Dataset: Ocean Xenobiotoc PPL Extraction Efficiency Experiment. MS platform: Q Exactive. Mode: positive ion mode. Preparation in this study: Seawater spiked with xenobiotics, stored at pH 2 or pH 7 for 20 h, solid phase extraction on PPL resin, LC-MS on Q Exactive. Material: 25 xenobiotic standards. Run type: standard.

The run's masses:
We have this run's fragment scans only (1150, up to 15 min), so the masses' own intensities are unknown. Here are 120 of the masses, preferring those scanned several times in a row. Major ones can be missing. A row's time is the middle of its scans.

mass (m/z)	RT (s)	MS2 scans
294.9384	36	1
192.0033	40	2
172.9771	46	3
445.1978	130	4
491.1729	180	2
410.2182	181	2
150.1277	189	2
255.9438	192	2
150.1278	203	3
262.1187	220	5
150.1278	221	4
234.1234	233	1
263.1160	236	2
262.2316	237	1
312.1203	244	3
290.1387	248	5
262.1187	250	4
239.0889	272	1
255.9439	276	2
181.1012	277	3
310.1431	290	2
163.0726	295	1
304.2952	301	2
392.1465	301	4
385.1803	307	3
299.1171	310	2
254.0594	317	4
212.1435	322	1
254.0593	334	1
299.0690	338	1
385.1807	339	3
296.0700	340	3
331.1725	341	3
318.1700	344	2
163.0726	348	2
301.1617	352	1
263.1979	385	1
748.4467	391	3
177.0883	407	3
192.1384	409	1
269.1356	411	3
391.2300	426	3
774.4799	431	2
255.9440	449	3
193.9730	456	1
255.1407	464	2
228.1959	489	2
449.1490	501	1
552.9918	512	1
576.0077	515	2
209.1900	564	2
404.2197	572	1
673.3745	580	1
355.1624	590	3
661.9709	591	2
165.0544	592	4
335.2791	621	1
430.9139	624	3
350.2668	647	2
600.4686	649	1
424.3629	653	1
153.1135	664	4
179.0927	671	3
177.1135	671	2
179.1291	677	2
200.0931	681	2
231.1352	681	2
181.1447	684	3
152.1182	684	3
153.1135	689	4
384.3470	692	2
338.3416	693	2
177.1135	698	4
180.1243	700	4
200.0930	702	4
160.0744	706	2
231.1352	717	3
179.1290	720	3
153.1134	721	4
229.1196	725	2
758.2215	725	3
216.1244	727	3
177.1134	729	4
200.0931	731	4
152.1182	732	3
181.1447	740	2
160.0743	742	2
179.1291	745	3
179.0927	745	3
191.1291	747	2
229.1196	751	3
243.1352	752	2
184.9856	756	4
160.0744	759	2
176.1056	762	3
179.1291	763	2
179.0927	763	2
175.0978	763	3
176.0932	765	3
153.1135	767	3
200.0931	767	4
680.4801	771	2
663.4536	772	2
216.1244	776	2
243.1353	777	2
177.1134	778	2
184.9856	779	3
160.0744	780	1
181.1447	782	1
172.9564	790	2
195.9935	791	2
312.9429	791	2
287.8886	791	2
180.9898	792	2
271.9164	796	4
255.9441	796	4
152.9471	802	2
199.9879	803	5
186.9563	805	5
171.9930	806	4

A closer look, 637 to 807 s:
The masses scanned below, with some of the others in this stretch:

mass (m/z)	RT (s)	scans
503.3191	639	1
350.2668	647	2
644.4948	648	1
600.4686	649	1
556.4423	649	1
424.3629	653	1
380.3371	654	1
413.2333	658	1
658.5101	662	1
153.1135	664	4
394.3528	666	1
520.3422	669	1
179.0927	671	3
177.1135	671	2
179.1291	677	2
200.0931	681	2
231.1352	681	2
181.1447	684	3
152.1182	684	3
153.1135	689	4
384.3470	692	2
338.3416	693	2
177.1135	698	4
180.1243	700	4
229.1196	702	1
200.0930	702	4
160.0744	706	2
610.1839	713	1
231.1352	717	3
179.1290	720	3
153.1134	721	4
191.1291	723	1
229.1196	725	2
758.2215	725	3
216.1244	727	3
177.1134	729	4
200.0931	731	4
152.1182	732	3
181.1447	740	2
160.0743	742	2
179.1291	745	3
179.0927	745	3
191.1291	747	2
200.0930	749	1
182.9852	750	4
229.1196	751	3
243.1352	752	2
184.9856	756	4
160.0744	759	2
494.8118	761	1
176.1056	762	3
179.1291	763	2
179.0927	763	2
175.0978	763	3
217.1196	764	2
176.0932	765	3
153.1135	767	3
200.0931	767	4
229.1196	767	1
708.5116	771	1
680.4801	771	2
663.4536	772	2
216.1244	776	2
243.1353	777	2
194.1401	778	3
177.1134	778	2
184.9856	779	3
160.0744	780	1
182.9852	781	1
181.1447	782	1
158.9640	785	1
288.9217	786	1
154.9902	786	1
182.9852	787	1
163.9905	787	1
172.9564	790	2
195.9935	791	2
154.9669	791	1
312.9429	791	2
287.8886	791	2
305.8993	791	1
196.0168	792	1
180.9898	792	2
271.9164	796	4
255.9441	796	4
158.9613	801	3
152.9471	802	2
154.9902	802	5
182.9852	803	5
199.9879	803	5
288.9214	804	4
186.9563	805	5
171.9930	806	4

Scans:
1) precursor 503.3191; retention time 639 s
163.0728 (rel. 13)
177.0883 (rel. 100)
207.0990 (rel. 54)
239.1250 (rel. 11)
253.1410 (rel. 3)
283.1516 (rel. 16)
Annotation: No formula scored well. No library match.

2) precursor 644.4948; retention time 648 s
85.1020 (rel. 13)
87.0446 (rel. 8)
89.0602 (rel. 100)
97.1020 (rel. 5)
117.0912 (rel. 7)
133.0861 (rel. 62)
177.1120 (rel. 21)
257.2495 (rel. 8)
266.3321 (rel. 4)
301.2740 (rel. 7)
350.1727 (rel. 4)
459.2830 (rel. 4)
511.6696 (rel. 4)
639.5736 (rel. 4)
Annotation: [M+NH4]+ of C32H66O11; a weak lead is CCCCCCCCCCCCOCCOCCOCCOCCOCCOCCOCCOCCOCCOCCO or something close to it. Class: Organooxygen compounds.
Annotated peaks: 459.2830 = C20H43O11+; 301.2740 = C18H37O3+; 177.1120 = C8H17O4+; 133.0861 = C6H13O3+; 117.0912 = C6H13O2+; 97.1020 = C7H13+; 89.0602 = C4H9O2+; 87.0446 = C4H7O2+; 85.1020 = C6H13+

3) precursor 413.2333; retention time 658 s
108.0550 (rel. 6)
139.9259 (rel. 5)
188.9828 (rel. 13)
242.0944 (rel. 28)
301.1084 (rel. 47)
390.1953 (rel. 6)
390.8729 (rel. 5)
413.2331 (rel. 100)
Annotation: Ion C20H38NaO5S+, likely [M+Na]+ of C20H38O5S; structure open.
Chance of each structure for C20H38O5S [M+Na]+: CCCCC(CC)COC(=O)CS(=O)CC(=O)OCC(CC)CCCC (in silico): 0.11; none of these: 0.89
Annotated peaks: 413.2331 = C20H38NaO5S+ (precursor); 301.1084 = C12H22NaO5S+; 188.9828 = C4H6NaO5S+

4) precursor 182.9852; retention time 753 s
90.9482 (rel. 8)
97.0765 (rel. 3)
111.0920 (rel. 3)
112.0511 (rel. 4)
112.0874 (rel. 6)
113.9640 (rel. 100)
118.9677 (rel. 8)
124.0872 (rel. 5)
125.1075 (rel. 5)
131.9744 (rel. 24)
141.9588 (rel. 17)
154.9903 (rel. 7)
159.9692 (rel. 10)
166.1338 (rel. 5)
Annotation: No formula scored well. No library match.

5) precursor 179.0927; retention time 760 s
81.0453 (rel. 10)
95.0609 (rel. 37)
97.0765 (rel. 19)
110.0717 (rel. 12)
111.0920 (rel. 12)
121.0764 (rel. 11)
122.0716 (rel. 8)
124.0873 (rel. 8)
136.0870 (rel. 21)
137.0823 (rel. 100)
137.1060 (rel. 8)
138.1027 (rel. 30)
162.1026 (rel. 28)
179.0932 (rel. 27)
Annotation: Ion C8H11N4O+, likely [M+H]+ of C8H10N4O; structure open.
Annotated peaks: 179.0932 = C8H11N4O+ (precursor); 137.0823 = C6H9N4+ (loss of C2H2O); 136.0870 = C7H10N3+ (loss of HNCO); 124.0873 = C6H10N3+ (loss of C2HNO); 122.0716 = C6H8N3+ (loss of C2H3NO); 121.0764 = C7H9N2+ (loss of CH2N2O); 111.0920 = C6H11N2+ (loss of C2N2O); 110.0717 = C5H8N3+ (loss of C3H3NO); 97.0765 = C5H9N2+ (loss of C3H2N2O); 95.0609 = C5H7N2+ (loss of C3H4N2O); 81.0453 = C4H5N2+ (loss of C4H6N2O)

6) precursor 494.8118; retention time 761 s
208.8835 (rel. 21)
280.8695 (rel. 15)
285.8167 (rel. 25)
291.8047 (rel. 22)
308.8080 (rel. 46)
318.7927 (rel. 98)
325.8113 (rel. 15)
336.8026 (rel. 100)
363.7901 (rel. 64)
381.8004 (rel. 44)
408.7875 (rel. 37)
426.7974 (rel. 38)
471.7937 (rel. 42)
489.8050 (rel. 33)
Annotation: Likely inorganic or metal-containing ion.

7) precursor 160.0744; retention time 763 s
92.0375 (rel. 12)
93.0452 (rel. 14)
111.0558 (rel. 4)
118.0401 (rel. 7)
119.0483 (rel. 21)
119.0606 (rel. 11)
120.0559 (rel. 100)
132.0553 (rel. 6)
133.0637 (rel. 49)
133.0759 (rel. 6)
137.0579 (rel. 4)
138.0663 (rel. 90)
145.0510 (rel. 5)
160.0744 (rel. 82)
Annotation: Precursor loses HCN to 133.0637. Low-mass fragments fit 132.0553 C7H6N3+, 120.0559 C6H6N3+, 119.0606 C7H7N2+, 118.0401 C6H4N3+, 93.0452 C5H5N2+. No formula scored well. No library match.

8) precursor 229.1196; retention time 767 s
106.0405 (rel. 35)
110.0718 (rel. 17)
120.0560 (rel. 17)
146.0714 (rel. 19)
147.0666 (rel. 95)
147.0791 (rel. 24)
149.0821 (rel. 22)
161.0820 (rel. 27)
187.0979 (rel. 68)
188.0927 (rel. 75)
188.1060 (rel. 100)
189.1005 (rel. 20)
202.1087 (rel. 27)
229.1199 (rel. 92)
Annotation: Ion formula probably C11H13N6+.
Annotated peaks: 229.1199 = C11H13N6+ (precursor); 202.1087 = C10H12N5+ (loss of HCN); 188.1060 = C10H12N4+•; 188.0927 = C9H10N5+ (loss of C2H3N); 187.0979 = C10H11N4+ (loss of CH2N2); 161.0820 = C8H9N4+ (loss of C3H4N2); 149.0821 = C7H9N4+ (loss of C4H4N2); 147.0791 = C8H9N3+•; 147.0666 = C7H7N4+ (loss of C4H6N2); 146.0714 = C8H8N3+ (loss of C3H5N3); 120.0560 = C6H6N3+; 110.0718 = C5H8N3+; 106.0405 = C5H4N3+

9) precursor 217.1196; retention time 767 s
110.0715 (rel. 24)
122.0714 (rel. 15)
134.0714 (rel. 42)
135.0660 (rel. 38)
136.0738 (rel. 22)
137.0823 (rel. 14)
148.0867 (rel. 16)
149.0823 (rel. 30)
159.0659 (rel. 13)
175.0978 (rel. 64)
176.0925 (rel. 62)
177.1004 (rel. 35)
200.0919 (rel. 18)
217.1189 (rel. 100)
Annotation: Ion formula probably C10H13N6+.
Annotated peaks: 217.1189 = C10H13N6+ (precursor); 177.1004 = C8H11N5+•; 175.0978 = C9H11N4+ (loss of CH2N2); 149.0823 = C7H9N4+ (loss of C3H4N2); 148.0867 = C8H10N3+ (loss of C2H3N3); 137.0823 = C6H9N4+ (loss of C4H4N2); 136.0738 = C6H8N4+•; 135.0660 = C6H7N4+ (loss of C4H6N2); 134.0714 = C7H8N3+ (loss of C3H5N3); 122.0714 = C6H8N3+ (loss of C4H5N3); 110.0715 = C5H8N3+

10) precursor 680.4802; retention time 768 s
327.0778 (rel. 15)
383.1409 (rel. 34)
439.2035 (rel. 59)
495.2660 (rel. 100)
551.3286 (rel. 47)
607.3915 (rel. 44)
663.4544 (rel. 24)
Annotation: [M+NH4]+ of C42H63O4P, probably Tris(2,4-di-tert-butylphenyl)phosphate, CC(C)(C)c1ccc(OP(=O)(Oc2ccc(C(C)(C)C)cc2C(C)(C)C)Oc2ccc(C(C)(C)C)cc2C(C)(C)C)c(C(C)(C)C)c1. Class: Organic phosphoric acids and derivatives.
Chance of each structure for C42H63O4P [M+NH4]+: Tris(2,4-di-tert-butylphenyl)phosphate, CC(C)(C)c1ccc(OP(=O)(Oc2ccc(C(C)(C)C)cc2C(C)(C)C)Oc2ccc(C(C)(C)C)cc2C(C)(C)C)c(C(C)(C)C)c1: 0.84; none of these: 0.16
Annotated peaks: 663.4544 = C42H64O4P+ (loss of NH3); 607.3915 = C38H56O4P+ (loss of C4H11N); 551.3286 = C34H48O4P+; 495.2660 = C30H40O4P+; 439.2035 = C26H32O4P+; 383.1409 = C22H24O4P+; 327.0778 = C18H16O4P+

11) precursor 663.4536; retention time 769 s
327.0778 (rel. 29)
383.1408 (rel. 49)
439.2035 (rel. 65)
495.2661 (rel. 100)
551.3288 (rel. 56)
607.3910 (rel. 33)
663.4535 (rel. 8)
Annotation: Elutes with scan 10, and the two masses fit one molecule, C42H63O4P, as [M+NH4]+ there and [M+H]+ here. Neutral formula C42H63O4P ([M+H]+); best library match Tris(2,4-di-tert-butylphenyl)phosphate, SMILES CC(C)(C)c1ccc(OP(=O)(Oc2ccc(C(C)(C)C)cc2C(C)(C)C)Oc2ccc(C(C)(C)C)cc2C(C)(C)C)c(C(C)(C)C)c1. Class: Organic phosphoric acids and derivatives.
Annotated peaks: 663.4535 = C42H64O4P+ (precursor); 607.3910 = C38H56O4P+ (loss of C4H8); 551.3288 = C34H48O4P+; 495.2661 = C30H40O4P+; 439.2035 = C26H32O4P+; 383.1408 = C22H24O4P+

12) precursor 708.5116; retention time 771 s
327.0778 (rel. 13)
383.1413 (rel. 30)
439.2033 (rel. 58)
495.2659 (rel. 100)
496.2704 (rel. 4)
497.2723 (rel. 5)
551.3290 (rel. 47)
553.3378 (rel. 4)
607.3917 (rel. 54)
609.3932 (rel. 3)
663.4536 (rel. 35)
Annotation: Precursor loses C2H7N to 663.4536. Formula candidates: C44H71NO4P+, score 0.12. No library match.

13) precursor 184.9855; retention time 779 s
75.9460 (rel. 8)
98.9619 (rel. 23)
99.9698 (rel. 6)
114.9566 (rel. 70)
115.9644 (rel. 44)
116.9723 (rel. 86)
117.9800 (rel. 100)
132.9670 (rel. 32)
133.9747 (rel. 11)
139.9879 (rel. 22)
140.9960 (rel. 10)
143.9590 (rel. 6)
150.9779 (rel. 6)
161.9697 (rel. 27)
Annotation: Likely inorganic or metal-containing ion.

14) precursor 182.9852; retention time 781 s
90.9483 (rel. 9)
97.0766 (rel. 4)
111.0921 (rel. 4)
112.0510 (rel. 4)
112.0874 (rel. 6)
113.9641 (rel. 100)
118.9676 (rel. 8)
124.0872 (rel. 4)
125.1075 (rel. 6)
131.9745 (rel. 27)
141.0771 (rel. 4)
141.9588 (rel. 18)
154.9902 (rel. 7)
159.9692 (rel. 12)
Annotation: Likely inorganic or metal-containing ion. This scan alone may not settle the call.

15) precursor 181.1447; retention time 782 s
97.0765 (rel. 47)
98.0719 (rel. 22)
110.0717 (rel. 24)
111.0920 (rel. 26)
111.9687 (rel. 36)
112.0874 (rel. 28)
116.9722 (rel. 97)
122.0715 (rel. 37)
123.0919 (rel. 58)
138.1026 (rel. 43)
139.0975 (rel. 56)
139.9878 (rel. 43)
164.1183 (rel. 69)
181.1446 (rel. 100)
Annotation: Ion formula probably C9H17N4+.
Annotated peaks: 181.1446 = C9H17N4+ (precursor); 164.1183 = C9H14N3+ (loss of NH3); 139.0975 = C6H11N4+ (loss of C3H6); 138.1026 = C7H12N3+ (loss of C2H5N); 123.0919 = C7H11N2+ (loss of C2H6N2); 122.0715 = C6H8N3+ (loss of C3H9N); 112.0874 = C5H10N3+ (loss of C4H7N); 111.0920 = C6H11N2+ (loss of C3H6N2); 110.0717 = C5H8N3+ (loss of C4H9N); 98.0719 = C4H8N3+ (loss of C5H9N); 97.0765 = C5H9N2+ (loss of C4H8N2)

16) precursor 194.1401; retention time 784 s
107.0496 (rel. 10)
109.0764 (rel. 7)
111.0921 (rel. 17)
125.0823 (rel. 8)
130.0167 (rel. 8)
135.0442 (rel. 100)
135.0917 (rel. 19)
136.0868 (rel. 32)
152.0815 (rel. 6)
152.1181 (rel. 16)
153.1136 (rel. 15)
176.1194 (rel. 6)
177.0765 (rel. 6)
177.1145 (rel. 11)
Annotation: Ion C9H16N5+, likely [M+H]+ of C9H15N5; structure open.
Annotated peaks: 153.1136 = C7H13N4+ (loss of C2H3N); 152.1181 = C8H14N3+ (loss of CH2N2); 136.0868 = C7H10N3+ (loss of C2H6N2); 135.0917 = C8H11N2+ (loss of CH5N3); 125.0823 = C5H9N4+ (loss of C4H7N); 111.0921 = C6H11N2+ (loss of C3H5N3); 109.0764 = C6H9N2+ (loss of C3H7N3)

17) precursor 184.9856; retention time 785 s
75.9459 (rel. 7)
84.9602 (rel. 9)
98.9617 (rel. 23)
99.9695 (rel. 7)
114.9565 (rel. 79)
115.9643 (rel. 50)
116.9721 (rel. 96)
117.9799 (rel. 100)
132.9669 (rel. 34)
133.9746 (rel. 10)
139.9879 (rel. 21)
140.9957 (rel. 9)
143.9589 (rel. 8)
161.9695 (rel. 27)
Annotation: Likely inorganic or metal-containing ion.

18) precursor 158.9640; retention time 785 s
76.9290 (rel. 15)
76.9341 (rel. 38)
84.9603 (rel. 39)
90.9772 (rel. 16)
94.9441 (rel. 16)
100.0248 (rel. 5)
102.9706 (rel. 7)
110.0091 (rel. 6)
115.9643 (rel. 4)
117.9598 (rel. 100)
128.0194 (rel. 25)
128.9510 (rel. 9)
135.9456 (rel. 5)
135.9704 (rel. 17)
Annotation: Likely salt cluster ion.

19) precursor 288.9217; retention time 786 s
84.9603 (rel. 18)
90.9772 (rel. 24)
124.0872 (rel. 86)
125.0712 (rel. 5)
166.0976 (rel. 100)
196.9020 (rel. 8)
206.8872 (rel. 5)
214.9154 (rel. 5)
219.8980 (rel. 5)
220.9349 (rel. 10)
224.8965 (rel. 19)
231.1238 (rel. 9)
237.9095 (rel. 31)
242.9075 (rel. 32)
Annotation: Likely inorganic or metal-containing ion. This scan alone may not settle the call.

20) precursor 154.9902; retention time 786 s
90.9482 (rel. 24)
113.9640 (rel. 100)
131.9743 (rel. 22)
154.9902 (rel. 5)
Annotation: Likely inorganic or metal-containing ion.

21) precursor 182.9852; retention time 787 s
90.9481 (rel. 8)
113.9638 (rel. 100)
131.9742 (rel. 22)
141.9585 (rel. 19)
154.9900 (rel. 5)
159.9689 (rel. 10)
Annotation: Likely inorganic or metal-containing ion.

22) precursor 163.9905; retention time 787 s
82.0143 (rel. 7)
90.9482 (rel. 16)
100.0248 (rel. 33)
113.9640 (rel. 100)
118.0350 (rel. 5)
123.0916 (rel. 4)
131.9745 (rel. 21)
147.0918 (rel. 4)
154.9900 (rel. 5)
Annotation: Probably not a sample metabolite as such: iron adduct ion, FeC5H6N3+.

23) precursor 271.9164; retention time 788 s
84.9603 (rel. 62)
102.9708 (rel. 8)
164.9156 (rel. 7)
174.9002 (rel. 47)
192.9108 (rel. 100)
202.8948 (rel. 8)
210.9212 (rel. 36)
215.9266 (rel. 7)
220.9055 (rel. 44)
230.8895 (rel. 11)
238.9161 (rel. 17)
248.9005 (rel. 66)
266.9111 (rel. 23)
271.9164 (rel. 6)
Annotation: Likely inorganic or metal-containing ion.

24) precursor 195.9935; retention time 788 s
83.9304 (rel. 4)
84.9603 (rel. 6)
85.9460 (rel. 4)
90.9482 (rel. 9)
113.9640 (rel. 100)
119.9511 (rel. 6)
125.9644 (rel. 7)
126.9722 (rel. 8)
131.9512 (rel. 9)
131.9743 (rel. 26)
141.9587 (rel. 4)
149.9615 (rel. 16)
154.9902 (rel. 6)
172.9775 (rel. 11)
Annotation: Likely inorganic or metal-containing ion.

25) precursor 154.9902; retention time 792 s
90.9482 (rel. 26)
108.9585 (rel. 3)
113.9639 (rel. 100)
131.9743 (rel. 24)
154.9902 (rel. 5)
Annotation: Likely inorganic or metal-containing ion.

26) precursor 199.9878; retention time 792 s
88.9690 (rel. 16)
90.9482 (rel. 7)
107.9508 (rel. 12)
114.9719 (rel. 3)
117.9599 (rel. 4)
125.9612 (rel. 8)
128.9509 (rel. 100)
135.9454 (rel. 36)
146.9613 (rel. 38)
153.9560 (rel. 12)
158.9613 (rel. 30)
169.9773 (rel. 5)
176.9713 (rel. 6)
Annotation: Likely inorganic or metal-containing ion.

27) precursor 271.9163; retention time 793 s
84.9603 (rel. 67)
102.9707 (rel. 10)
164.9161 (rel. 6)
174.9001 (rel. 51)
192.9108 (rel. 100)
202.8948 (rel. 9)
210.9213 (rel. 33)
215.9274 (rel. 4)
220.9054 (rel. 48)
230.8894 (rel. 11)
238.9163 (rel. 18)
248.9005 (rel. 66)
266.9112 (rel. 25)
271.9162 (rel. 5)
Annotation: Likely inorganic or metal-containing ion.

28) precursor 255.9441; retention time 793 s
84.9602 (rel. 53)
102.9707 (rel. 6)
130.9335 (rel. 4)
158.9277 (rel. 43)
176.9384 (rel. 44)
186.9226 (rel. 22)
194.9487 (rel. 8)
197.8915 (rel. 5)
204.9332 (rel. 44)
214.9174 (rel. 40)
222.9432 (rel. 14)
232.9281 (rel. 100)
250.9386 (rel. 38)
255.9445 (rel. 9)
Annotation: Likely inorganic or metal-containing ion.

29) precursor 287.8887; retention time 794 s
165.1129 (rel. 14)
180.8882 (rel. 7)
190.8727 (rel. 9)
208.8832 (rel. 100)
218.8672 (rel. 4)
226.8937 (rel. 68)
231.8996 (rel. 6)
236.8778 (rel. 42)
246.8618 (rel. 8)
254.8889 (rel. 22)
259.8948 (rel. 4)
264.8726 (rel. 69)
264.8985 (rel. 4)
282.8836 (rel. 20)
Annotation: Likely inorganic or metal-containing ion.

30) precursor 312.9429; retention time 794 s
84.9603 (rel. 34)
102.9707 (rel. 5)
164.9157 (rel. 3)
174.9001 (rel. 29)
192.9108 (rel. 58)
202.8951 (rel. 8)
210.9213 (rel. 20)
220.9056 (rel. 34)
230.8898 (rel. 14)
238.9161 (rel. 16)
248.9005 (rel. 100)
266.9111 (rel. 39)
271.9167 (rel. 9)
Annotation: Likely inorganic or metal-containing ion.

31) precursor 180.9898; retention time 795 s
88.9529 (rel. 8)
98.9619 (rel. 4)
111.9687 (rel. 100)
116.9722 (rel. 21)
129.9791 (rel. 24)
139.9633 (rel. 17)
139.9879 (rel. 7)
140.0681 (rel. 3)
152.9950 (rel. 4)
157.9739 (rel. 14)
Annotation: Likely inorganic or metal-containing ion.

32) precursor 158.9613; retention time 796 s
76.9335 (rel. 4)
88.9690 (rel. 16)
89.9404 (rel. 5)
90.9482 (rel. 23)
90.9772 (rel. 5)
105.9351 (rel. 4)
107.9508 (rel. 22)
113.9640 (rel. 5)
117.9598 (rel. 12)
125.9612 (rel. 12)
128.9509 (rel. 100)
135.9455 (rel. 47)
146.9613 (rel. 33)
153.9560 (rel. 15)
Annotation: Likely salt cluster ion.

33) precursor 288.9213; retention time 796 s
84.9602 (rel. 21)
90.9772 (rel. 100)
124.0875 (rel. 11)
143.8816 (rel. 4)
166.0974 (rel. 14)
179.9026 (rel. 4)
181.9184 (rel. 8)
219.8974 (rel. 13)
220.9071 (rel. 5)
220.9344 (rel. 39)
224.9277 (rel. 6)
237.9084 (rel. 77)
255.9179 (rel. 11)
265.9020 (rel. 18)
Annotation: Likely inorganic or metal-containing ion.

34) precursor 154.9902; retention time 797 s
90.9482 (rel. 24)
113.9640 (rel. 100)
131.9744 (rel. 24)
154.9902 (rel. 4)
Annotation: Likely inorganic or metal-containing ion.

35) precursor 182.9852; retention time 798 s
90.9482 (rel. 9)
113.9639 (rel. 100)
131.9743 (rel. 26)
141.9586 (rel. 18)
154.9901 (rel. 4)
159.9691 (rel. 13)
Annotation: Likely inorganic or metal-containing ion.

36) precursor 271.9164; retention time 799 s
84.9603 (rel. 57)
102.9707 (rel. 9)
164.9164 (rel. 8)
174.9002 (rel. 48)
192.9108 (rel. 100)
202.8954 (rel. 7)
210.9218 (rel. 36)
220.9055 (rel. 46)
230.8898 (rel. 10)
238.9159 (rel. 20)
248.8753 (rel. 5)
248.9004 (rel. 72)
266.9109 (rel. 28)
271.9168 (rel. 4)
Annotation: Likely inorganic or metal-containing ion.

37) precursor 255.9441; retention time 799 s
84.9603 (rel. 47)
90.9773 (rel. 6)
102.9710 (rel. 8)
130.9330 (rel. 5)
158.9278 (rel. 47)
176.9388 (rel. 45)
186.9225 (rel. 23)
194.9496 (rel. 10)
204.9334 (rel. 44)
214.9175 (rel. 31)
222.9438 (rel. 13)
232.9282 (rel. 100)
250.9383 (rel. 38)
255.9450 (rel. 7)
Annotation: Likely inorganic or metal-containing ion.

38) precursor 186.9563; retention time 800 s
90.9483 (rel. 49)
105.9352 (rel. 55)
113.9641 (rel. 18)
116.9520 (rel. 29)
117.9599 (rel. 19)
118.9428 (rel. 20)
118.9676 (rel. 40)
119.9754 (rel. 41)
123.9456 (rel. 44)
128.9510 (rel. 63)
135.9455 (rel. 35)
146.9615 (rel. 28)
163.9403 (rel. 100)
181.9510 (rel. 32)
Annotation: Likely inorganic or metal-containing ion.

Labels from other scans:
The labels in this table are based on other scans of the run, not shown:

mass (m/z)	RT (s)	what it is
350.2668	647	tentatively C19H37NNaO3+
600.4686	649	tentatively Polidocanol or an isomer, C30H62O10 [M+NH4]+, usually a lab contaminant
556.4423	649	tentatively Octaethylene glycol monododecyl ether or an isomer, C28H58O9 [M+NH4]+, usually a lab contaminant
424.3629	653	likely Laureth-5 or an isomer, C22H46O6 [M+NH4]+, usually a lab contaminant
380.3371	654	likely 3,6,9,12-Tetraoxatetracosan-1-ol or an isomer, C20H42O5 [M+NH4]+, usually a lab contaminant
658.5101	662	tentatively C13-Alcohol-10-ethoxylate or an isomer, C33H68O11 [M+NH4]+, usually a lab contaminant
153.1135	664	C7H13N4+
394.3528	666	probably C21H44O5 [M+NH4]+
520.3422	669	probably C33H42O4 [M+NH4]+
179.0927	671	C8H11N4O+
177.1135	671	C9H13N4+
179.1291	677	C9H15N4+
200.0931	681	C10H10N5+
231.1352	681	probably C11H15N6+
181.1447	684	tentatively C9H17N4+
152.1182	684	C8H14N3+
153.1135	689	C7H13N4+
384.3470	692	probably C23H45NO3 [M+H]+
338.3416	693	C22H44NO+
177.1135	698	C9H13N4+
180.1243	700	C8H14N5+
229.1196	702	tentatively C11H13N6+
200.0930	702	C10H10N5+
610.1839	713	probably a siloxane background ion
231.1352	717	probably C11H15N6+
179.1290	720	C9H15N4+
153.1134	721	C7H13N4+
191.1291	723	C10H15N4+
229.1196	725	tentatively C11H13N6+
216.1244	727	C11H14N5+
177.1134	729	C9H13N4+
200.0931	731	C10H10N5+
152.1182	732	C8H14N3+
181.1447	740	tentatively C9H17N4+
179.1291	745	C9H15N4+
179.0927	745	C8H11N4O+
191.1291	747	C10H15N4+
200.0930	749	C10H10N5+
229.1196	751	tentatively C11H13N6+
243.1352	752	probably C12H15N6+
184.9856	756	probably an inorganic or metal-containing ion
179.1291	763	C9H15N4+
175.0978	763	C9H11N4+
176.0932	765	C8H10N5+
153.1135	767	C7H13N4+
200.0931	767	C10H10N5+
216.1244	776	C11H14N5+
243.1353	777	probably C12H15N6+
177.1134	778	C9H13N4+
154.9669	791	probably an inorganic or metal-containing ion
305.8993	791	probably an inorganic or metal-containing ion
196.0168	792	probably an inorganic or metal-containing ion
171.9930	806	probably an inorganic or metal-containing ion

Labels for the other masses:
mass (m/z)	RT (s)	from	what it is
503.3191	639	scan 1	unknown
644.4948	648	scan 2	tentatively CCCCCCCCCCCCOCCOCCOCCOCCOCCOCCOCCOCCOCCOCCO or an isomer, C32H66O11 [M+NH4]+, usually a lab contaminant
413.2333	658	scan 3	probably C20H38O5S [M+Na]+
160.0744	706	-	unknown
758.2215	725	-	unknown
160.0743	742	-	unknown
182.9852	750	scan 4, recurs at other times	unknown (perhaps background, or a peak's tail)
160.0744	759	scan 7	unknown
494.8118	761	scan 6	probably an inorganic or metal-containing ion
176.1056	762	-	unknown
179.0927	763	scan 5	probably C8H10N4O [M+H]+
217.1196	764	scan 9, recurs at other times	tentatively C10H13N6+ (perhaps background, or a peak's tail)
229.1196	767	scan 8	tentatively C11H13N6+
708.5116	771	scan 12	unknown
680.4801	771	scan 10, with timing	probably [M+NH4]+ of the molecule that gives 663.4536 (putatively Tris(2,4-di-tert-butylphenyl)phosphate), usually a lab contaminant
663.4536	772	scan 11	putatively Tris(2,4-di-tert-butylphenyl)phosphate, C42H63O4P [M+H]+, usually a lab contaminant
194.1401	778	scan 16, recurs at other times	probably C9H15N5 [M+H]+ (perhaps background, or a peak's tail)
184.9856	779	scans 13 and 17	probably an inorganic or metal-containing ion
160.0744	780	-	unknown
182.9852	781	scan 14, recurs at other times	probably an inorganic or metal-containing ion (perhaps background, or a peak's tail)
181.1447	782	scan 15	tentatively C9H17N4+
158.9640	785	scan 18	probably a salt cluster ion
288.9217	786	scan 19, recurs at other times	probably an inorganic or metal-containing ion (perhaps background, or a peak's tail)
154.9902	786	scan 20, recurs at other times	probably an inorganic or metal-containing ion (perhaps background, or a peak's tail)
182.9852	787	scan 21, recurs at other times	probably an inorganic or metal-containing ion (perhaps background, or a peak's tail)
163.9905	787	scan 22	probably an iron adduct ion
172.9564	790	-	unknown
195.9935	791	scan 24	probably an inorganic or metal-containing ion
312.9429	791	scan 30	probably an inorganic or metal-containing ion
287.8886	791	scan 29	probably an inorganic or metal-containing ion
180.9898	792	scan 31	probably an inorganic or metal-containing ion
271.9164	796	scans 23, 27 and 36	probably an inorganic or metal-containing ion
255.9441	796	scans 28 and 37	probably an inorganic or metal-containing ion
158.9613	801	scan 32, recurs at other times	probably a salt cluster ion (perhaps background, or a peak's tail)
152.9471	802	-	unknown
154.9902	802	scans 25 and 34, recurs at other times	probably an inorganic or metal-containing ion (perhaps background, or a peak's tail)
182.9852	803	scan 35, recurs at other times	probably an inorganic or metal-containing ion (perhaps background, or a peak's tail)
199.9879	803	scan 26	probably an inorganic or metal-containing ion
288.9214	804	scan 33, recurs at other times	probably an inorganic or metal-containing ion (perhaps background, or a peak's tail)
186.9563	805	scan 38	probably an inorganic or metal-containing ion

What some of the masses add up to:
- At 772 s, 2 masses probably come from one molecule, putatively Tris(2,4-di-tert-butylphenyl)phosphate (C42H63O4P), usually a lab contaminant: 663.4536 [M+H]+ and 680.4801 [M+NH4]+.